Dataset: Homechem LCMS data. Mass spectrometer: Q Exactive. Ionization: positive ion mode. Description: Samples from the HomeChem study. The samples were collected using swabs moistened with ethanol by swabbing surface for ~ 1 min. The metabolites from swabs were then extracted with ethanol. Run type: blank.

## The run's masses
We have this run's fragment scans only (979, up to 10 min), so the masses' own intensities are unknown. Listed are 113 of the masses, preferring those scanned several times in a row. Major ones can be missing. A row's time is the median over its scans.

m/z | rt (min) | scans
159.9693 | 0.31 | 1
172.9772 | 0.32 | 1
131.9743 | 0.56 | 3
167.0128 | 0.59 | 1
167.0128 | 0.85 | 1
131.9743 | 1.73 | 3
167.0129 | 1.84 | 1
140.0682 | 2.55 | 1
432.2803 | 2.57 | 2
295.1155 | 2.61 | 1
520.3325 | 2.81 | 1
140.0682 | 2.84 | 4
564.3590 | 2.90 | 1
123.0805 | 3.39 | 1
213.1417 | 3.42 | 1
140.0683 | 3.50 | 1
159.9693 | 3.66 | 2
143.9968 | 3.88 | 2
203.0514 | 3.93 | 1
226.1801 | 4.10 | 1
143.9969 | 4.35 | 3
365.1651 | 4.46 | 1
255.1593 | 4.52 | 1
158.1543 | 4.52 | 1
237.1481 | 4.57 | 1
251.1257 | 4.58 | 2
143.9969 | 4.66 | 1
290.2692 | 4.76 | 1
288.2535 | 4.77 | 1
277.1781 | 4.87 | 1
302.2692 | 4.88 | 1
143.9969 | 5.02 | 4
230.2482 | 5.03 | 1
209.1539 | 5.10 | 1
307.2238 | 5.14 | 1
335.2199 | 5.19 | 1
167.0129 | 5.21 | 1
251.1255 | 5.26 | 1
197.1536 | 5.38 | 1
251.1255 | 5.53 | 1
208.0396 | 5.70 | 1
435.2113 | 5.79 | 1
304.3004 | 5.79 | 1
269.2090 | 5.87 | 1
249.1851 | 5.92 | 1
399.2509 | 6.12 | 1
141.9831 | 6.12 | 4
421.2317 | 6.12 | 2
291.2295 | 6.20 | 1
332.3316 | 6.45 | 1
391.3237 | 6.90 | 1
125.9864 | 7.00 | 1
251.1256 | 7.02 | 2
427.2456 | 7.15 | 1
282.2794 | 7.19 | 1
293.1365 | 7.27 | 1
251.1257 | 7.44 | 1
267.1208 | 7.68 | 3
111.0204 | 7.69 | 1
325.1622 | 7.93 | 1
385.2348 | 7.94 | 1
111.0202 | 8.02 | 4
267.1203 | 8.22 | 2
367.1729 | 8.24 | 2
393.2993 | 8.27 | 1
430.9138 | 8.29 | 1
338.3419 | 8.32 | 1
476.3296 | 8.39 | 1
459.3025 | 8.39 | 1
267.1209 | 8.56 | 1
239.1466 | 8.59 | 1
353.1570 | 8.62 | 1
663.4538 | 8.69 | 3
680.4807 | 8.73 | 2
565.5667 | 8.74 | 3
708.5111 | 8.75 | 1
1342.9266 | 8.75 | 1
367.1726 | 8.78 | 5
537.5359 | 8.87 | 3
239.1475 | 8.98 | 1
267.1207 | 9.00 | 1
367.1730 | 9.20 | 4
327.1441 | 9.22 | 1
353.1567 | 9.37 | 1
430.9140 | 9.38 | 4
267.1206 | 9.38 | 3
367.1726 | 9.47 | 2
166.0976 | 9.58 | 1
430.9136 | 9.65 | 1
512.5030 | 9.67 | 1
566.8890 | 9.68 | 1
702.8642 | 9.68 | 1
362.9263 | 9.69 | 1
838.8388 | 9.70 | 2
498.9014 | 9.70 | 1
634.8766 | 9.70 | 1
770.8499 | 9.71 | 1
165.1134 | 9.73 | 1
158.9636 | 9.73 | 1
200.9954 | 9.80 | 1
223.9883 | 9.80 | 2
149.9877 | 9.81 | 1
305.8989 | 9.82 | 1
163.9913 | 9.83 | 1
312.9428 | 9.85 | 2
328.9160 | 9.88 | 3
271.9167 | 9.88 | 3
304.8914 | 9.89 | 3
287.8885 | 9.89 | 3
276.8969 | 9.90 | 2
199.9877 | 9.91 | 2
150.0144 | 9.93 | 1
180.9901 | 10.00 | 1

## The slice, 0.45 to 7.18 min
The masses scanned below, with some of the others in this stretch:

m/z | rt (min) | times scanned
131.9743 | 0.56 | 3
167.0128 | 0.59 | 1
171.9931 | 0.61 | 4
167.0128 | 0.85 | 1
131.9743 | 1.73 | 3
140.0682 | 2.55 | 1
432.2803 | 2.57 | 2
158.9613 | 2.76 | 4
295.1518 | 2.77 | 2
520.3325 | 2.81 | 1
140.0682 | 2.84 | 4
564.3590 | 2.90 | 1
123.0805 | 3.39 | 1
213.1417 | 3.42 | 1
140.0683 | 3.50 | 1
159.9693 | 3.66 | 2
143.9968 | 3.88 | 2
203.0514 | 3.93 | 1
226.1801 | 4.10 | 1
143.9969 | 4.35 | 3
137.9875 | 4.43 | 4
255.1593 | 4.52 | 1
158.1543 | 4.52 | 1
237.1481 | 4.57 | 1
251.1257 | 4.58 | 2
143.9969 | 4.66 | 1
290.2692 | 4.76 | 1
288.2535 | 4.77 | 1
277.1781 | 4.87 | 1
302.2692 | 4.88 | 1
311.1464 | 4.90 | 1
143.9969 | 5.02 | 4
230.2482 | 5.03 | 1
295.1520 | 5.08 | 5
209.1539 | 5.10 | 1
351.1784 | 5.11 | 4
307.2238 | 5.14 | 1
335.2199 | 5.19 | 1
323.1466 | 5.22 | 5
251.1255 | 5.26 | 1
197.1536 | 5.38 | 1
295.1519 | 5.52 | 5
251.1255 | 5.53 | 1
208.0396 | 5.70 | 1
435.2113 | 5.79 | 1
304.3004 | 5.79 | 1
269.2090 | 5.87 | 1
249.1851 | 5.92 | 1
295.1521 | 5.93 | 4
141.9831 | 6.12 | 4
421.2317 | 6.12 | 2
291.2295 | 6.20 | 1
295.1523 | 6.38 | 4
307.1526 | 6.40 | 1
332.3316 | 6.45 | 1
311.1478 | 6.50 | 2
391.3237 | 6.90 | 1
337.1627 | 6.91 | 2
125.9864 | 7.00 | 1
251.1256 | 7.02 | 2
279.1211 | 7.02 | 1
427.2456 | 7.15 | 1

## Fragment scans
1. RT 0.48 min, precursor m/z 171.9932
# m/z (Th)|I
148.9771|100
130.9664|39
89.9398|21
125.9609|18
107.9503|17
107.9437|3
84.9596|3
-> Likely inorganic or metal-containing ion.

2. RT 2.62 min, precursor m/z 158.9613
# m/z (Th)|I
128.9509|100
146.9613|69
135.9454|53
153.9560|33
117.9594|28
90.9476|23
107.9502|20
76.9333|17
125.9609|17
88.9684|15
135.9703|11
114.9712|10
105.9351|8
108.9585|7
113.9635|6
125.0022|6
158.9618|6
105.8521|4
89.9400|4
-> Likely salt cluster ion.

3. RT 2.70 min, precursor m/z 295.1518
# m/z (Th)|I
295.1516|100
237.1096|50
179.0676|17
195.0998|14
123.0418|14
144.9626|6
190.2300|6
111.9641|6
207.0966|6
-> C14H24NaO5+; most likely C14H24O5 as [M+Na]+. No structure assigned.
Peak assignments:
123.0418 C5H8NaO2+
179.0676 C8H12NaO3+
195.0998 C9H16NaO3+
237.1096 C11H18NaO4+
295.1516 precursor
Chance of each structure for C14H24O5 [M+Na]+:
10% CC(CC1COC(C)(C)O1)C1OC(C)(C)OC1C=O
5% CC=CC1OC(C)(C)OC1C(O)C1COC(C)(C)O1
85% not listed

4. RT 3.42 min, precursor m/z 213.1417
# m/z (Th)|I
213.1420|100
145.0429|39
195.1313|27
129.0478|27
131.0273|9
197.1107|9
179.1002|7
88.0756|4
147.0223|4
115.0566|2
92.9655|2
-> Mass differences fit H2O to 195.1313.

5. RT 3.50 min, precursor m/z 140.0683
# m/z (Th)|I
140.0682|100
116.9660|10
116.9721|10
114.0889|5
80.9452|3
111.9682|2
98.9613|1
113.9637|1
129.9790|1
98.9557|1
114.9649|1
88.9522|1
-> Likely inorganic or metal-containing ion.

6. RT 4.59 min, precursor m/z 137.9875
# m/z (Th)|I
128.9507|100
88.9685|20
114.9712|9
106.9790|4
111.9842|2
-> Likely inorganic or metal-containing ion.

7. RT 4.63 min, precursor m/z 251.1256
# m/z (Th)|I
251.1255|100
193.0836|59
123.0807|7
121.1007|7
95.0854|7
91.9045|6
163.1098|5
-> C12H20NaO4+; most likely C12H20O4 as [M+Na]+. No structure assigned.
Peak assignments:
95.0854 C7H11+
121.1007 C9H13+
123.0807 C8H11O+
163.1098 C9H16NaO+
193.0836 C9H14NaO3+
251.1255 precursor

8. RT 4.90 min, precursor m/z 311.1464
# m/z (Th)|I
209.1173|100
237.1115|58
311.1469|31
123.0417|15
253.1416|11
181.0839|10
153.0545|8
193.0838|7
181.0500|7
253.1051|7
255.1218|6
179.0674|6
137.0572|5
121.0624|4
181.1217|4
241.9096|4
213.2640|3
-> Best ion formula, uncertain: C14H24NaO6+.
Peak assignments:
121.0624 C6H10NaO+
123.0417 C5H8NaO2+
137.0572 C6H10NaO2+
153.0545 C8H9O3+
179.0674 C8H12NaO3+
181.0839 C8H14NaO3+
181.1217 C11H17O2+
193.0838 C9H14NaO3+
209.1173 C12H17O3+
237.1115 C13H17O4+
253.1051 C11H18NaO5+
253.1416 C12H22NaO4+
311.1469 precursor

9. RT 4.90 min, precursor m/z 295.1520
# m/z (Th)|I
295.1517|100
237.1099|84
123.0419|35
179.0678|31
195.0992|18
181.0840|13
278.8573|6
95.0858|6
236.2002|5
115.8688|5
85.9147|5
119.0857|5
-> C14H24NaO5+; most likely C14H24O5 as [M+Na]+. No structure assigned.
Peak assignments:
95.0858 C7H11+
119.0857 C9H11+
123.0419 C5H8NaO2+
179.0678 C8H12NaO3+
181.0840 C8H14NaO3+
195.0992 C9H16NaO3+
237.1099 C11H18NaO4+
295.1517 precursor
Chance of each structure for C14H24O5 [M+Na]+:
10% CC(CC1COC(C)(C)O1)C1OC(C)(C)OC1C=O
5% CC=CC1OC(C)(C)OC1C(O)C1COC(C)(C)O1
85% not listed

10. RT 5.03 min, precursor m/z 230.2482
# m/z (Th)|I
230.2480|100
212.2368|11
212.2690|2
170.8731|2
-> C14H32NO+; most likely C14H31NO as [M+H]+. No structure assigned.
Peak assignments:
212.2368 C14H30N+
230.2480 precursor
Chance of each structure for C14H31NO [M+H]+:
28% 14-aminotetradecan-1-ol, NCCCCCCCCCCCCCCO
11% 12-(dimethylamino)dodecan-6-ol, CCCCCC(O)CCCCCCN(C)C
61% not listed

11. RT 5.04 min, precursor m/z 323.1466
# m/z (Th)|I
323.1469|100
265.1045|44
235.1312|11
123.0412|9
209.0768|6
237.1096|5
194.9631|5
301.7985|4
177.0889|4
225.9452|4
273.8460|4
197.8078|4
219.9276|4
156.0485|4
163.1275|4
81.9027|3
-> Best ion formula, uncertain: C15H24NaO6+. The call may need more than this one scan.
Peak assignments:
123.0412 C5H8NaO2+
177.0889 C9H14NaO2+
235.1312 C12H20NaO3+
237.1096 C11H18NaO4+
265.1045 C12H18NaO5+
323.1469 precursor

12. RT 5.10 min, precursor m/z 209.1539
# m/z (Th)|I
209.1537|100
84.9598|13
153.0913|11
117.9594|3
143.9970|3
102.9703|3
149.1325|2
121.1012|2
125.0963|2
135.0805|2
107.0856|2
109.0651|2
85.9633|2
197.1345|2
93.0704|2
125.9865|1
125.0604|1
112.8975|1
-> The ion is C13H21O2+. A better scan would help confirm this.

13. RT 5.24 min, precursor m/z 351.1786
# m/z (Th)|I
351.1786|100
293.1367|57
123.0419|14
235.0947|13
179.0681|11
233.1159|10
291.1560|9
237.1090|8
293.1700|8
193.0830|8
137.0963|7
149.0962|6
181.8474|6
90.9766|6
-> C17H28NaO6+; most likely C17H28O6 as [M+Na]+. No structure assigned.
Peak assignments:
123.0419 C5H8NaO2+
137.0963 C9H13O+
149.0962 C10H13O+
179.0681 C8H12NaO3+
193.0830 C9H14NaO3+
235.0947 C11H16NaO4+
237.1090 C11H18NaO4+
291.1560 C15H24NaO4+
351.1786 precursor

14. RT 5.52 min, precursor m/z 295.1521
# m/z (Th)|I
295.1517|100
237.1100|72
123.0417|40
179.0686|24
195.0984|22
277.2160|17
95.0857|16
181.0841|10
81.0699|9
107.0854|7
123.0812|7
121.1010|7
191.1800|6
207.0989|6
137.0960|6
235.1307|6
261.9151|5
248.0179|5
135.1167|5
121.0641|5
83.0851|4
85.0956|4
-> C14H24NaO5+; most likely C14H24O5 as [M+Na]+. No structure assigned.
Peak assignments:
81.0699 C6H9+
83.0851 C6H11+
95.0857 C7H11+
107.0854 C8H11+
121.0641 C8H9O+
121.1010 C9H13+
123.0417 C5H8NaO2+
123.0812 C8H11O+
135.1167 C10H15+
137.0960 C9H13O+
179.0686 C8H12NaO3+
181.0841 C8H14NaO3+
195.0984 C9H16NaO3+
207.0989 C10H16NaO3+
235.1307 C12H20NaO3+
237.1100 C11H18NaO4+
295.1517 precursor

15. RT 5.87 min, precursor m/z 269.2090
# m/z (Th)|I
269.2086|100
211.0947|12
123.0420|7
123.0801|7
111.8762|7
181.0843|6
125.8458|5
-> The ion is C14H30NaO3+. Another ion of the same compound would help confirm this.

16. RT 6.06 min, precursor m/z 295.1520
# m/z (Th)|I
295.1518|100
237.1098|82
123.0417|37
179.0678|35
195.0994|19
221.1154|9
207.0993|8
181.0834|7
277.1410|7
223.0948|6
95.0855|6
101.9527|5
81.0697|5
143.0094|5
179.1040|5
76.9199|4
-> C14H24NaO5+; most likely C14H24O5 as [M+Na]+. No structure assigned.
Peak assignments:
81.0697 C6H9+
95.0855 C7H11+
123.0417 C5H8NaO2+
179.0678 C8H12NaO3+
179.1040 C9H16NaO2+
181.0834 C8H14NaO3+
195.0994 C9H16NaO3+
207.0993 C10H16NaO3+
221.1154 C11H18NaO3+
223.0948 C10H16NaO4+
237.1098 C11H18NaO4+
277.1410 C14H22NaO4+
295.1518 precursor

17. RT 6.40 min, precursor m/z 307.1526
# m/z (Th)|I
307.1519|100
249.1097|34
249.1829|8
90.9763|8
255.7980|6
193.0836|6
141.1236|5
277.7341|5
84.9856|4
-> Best ion formula, uncertain: C15H24NaO5+. The call may need more than this one scan.
Peak assignments:
193.0836 C9H14NaO3+
249.1097 C12H18NaO4+
307.1519 precursor

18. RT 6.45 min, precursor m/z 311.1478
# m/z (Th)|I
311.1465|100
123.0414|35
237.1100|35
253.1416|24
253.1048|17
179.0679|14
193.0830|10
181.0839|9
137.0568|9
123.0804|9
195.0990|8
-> C14H24NaO6+; most likely C14H24O6 as [M+Na]+. No structure assigned.
Peak assignments:
123.0414 C5H8NaO2+
123.0804 C8H11O+
137.0568 C6H10NaO2+
179.0679 C8H12NaO3+
181.0839 C8H14NaO3+
193.0830 C9H14NaO3+
195.0990 C9H16NaO3+
237.1100 C11H18NaO4+
253.1048 C11H18NaO5+
253.1416 C12H22NaO4+
311.1465 precursor

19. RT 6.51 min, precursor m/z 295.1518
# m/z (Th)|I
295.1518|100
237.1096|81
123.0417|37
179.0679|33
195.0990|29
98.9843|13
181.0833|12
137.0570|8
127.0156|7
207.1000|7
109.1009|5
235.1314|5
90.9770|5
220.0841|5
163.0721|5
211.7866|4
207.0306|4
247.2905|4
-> C14H24NaO5+; most likely C14H24O5 as [M+Na]+. No structure assigned.
Peak assignments:
109.1009 C8H13+
123.0417 C5H8NaO2+
137.0570 C6H10NaO2+
163.0721 C8H12NaO2+
179.0679 C8H12NaO3+
181.0833 C8H14NaO3+
195.0990 C9H16NaO3+
207.1000 C10H16NaO3+
235.1314 C12H20NaO3+
237.1096 C11H18NaO4+
295.1518 precursor
Chance of each structure for C14H24O5 [M+Na]+:
10% CC(CC1COC(C)(C)O1)C1OC(C)(C)OC1C=O
5% CC=CC1OC(C)(C)OC1C(O)C1COC(C)(C)O1
85% not listed

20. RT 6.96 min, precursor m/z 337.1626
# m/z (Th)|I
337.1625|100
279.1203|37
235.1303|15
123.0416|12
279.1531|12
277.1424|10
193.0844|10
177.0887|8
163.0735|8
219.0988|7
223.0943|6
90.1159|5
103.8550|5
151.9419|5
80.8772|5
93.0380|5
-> Best ion formula, uncertain: C16H26NaO6+.
Peak assignments:
123.0416 C5H8NaO2+
163.0735 C8H12NaO2+
177.0887 C9H14NaO2+
193.0844 C9H14NaO3+
219.0988 C11H16NaO3+
223.0943 C10H16NaO4+
235.1303 C12H20NaO3+
279.1203 C13H20NaO5+
337.1625 precursor

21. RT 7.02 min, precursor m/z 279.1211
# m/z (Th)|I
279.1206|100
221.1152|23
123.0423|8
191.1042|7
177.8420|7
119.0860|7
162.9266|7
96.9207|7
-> Best ion formula, uncertain: C13H20NaO5+.
Peak assignments:
119.0860 C9H11+
123.0423 C5H8NaO2+
191.1042 C10H16NaO2+
221.1152 C11H18NaO3+
279.1206 precursor

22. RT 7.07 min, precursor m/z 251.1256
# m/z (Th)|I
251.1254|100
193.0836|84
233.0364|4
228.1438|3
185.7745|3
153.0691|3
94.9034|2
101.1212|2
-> Best ion formula, uncertain: C12H20NaO4+.
Peak assignments:
193.0836 C9H14NaO3+
251.1254 precursor

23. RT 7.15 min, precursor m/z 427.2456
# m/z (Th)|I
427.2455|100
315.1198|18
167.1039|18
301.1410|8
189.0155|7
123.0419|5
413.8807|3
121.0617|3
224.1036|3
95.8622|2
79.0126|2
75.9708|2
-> C24H36NaO5+; most likely C24H36O5 as [M+Na]+. No structure assigned. Class: Benzene and substituted derivatives.
Peak assignments:
121.0617 C6H10NaO+
123.0419 C5H8NaO2+
167.1039 C8H16NaO2+
189.0155 C8H6NaO4+
224.1036 C12H16O4+•
301.1410 C16H22NaO4+
315.1198 C16H20NaO5+
427.2455 precursor
Chance of each structure for C24H36O5 [M+Na]+:
7% 2-O-octanoyl 1-O-octyl benzene-1,2-dicarboxylate, CCCCCCCCOC(=O)c1ccccc1C(=O)OC(=O)CCCCCCC
4% CCCCC(CC)COC(=O)c1ccccc1C(=O)OCC(CC)CCC(C)=O (in silico)
89% not listed

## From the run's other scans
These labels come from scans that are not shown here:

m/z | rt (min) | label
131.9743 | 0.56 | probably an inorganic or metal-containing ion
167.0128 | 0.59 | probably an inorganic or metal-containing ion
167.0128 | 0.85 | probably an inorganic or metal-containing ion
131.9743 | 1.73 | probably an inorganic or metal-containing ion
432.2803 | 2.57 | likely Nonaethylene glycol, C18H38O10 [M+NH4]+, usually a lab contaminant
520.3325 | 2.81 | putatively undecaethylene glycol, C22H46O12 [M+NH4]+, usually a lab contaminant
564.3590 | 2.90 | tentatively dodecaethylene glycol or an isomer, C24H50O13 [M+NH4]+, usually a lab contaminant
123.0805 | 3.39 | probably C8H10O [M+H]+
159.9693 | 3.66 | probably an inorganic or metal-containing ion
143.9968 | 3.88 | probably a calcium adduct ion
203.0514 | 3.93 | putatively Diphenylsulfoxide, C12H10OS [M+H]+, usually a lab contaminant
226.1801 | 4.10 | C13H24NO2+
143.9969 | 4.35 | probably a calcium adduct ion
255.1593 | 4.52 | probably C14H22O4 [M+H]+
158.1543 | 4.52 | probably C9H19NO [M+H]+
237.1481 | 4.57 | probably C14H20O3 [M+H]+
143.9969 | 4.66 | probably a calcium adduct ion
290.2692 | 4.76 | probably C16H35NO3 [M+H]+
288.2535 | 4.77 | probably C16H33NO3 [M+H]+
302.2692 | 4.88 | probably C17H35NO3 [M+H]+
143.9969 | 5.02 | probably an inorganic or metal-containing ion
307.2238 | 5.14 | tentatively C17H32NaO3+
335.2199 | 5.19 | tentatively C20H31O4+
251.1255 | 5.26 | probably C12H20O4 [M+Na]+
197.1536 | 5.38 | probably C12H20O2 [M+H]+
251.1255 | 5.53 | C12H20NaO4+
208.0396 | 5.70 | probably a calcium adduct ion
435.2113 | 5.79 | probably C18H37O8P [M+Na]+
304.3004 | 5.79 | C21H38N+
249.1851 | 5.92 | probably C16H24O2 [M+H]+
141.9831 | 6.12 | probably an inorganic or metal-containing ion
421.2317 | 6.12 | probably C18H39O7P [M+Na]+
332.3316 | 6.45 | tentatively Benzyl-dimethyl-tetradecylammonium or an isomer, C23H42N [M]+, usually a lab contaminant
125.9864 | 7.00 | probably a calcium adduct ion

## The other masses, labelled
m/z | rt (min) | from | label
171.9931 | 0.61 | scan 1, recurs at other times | probably an inorganic or metal-containing ion (perhaps background, or a peak's tail)
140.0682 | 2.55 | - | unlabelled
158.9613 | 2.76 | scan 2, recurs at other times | probably a salt cluster ion (perhaps background, or a peak's tail)
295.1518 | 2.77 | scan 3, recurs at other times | probably C14H24O5 [M+Na]+ (perhaps background, or a peak's tail)
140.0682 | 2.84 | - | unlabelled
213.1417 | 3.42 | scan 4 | unlabelled
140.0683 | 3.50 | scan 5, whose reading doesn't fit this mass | unlabelled
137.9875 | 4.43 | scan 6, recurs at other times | probably an inorganic or metal-containing ion (perhaps background, or a peak's tail)
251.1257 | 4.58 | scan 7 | probably C12H20O4 [M+Na]+
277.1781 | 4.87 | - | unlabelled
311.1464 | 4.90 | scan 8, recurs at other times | tentatively C14H24NaO6+ (perhaps background, or a peak's tail)
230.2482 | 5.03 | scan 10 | probably C14H31NO [M+H]+
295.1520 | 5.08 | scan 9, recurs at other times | probably C14H24O5 [M+Na]+ (perhaps background, or a peak's tail)
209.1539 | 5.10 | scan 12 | probably C13H21O2+
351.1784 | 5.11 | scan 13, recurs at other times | probably C17H28O6 [M+Na]+ (perhaps background, or a peak's tail)
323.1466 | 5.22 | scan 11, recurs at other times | tentatively C15H24NaO6+ (perhaps background, or a peak's tail)
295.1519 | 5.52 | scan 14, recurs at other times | probably C14H24O5 [M+Na]+ (perhaps background, or a peak's tail)
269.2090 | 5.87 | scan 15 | probably C14H30NaO3+
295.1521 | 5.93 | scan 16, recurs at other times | probably C14H24O5 [M+Na]+ (perhaps background, or a peak's tail)
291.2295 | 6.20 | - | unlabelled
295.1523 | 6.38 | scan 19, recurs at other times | probably C14H24O5 [M+Na]+ (perhaps background, or a peak's tail)
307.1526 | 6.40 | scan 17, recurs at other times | tentatively C15H24NaO5+ (perhaps background, or a peak's tail)
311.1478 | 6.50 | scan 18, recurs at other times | probably C14H24O6 [M+Na]+ (perhaps background, or a peak's tail)
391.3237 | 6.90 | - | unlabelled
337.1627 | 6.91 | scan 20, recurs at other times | tentatively C16H26NaO6+ (perhaps background, or a peak's tail)
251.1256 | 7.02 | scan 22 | tentatively C12H20NaO4+
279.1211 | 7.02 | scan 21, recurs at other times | tentatively C13H20NaO5+ (perhaps background, or a peak's tail)
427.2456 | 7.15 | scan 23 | probably C24H36O5 [M+Na]+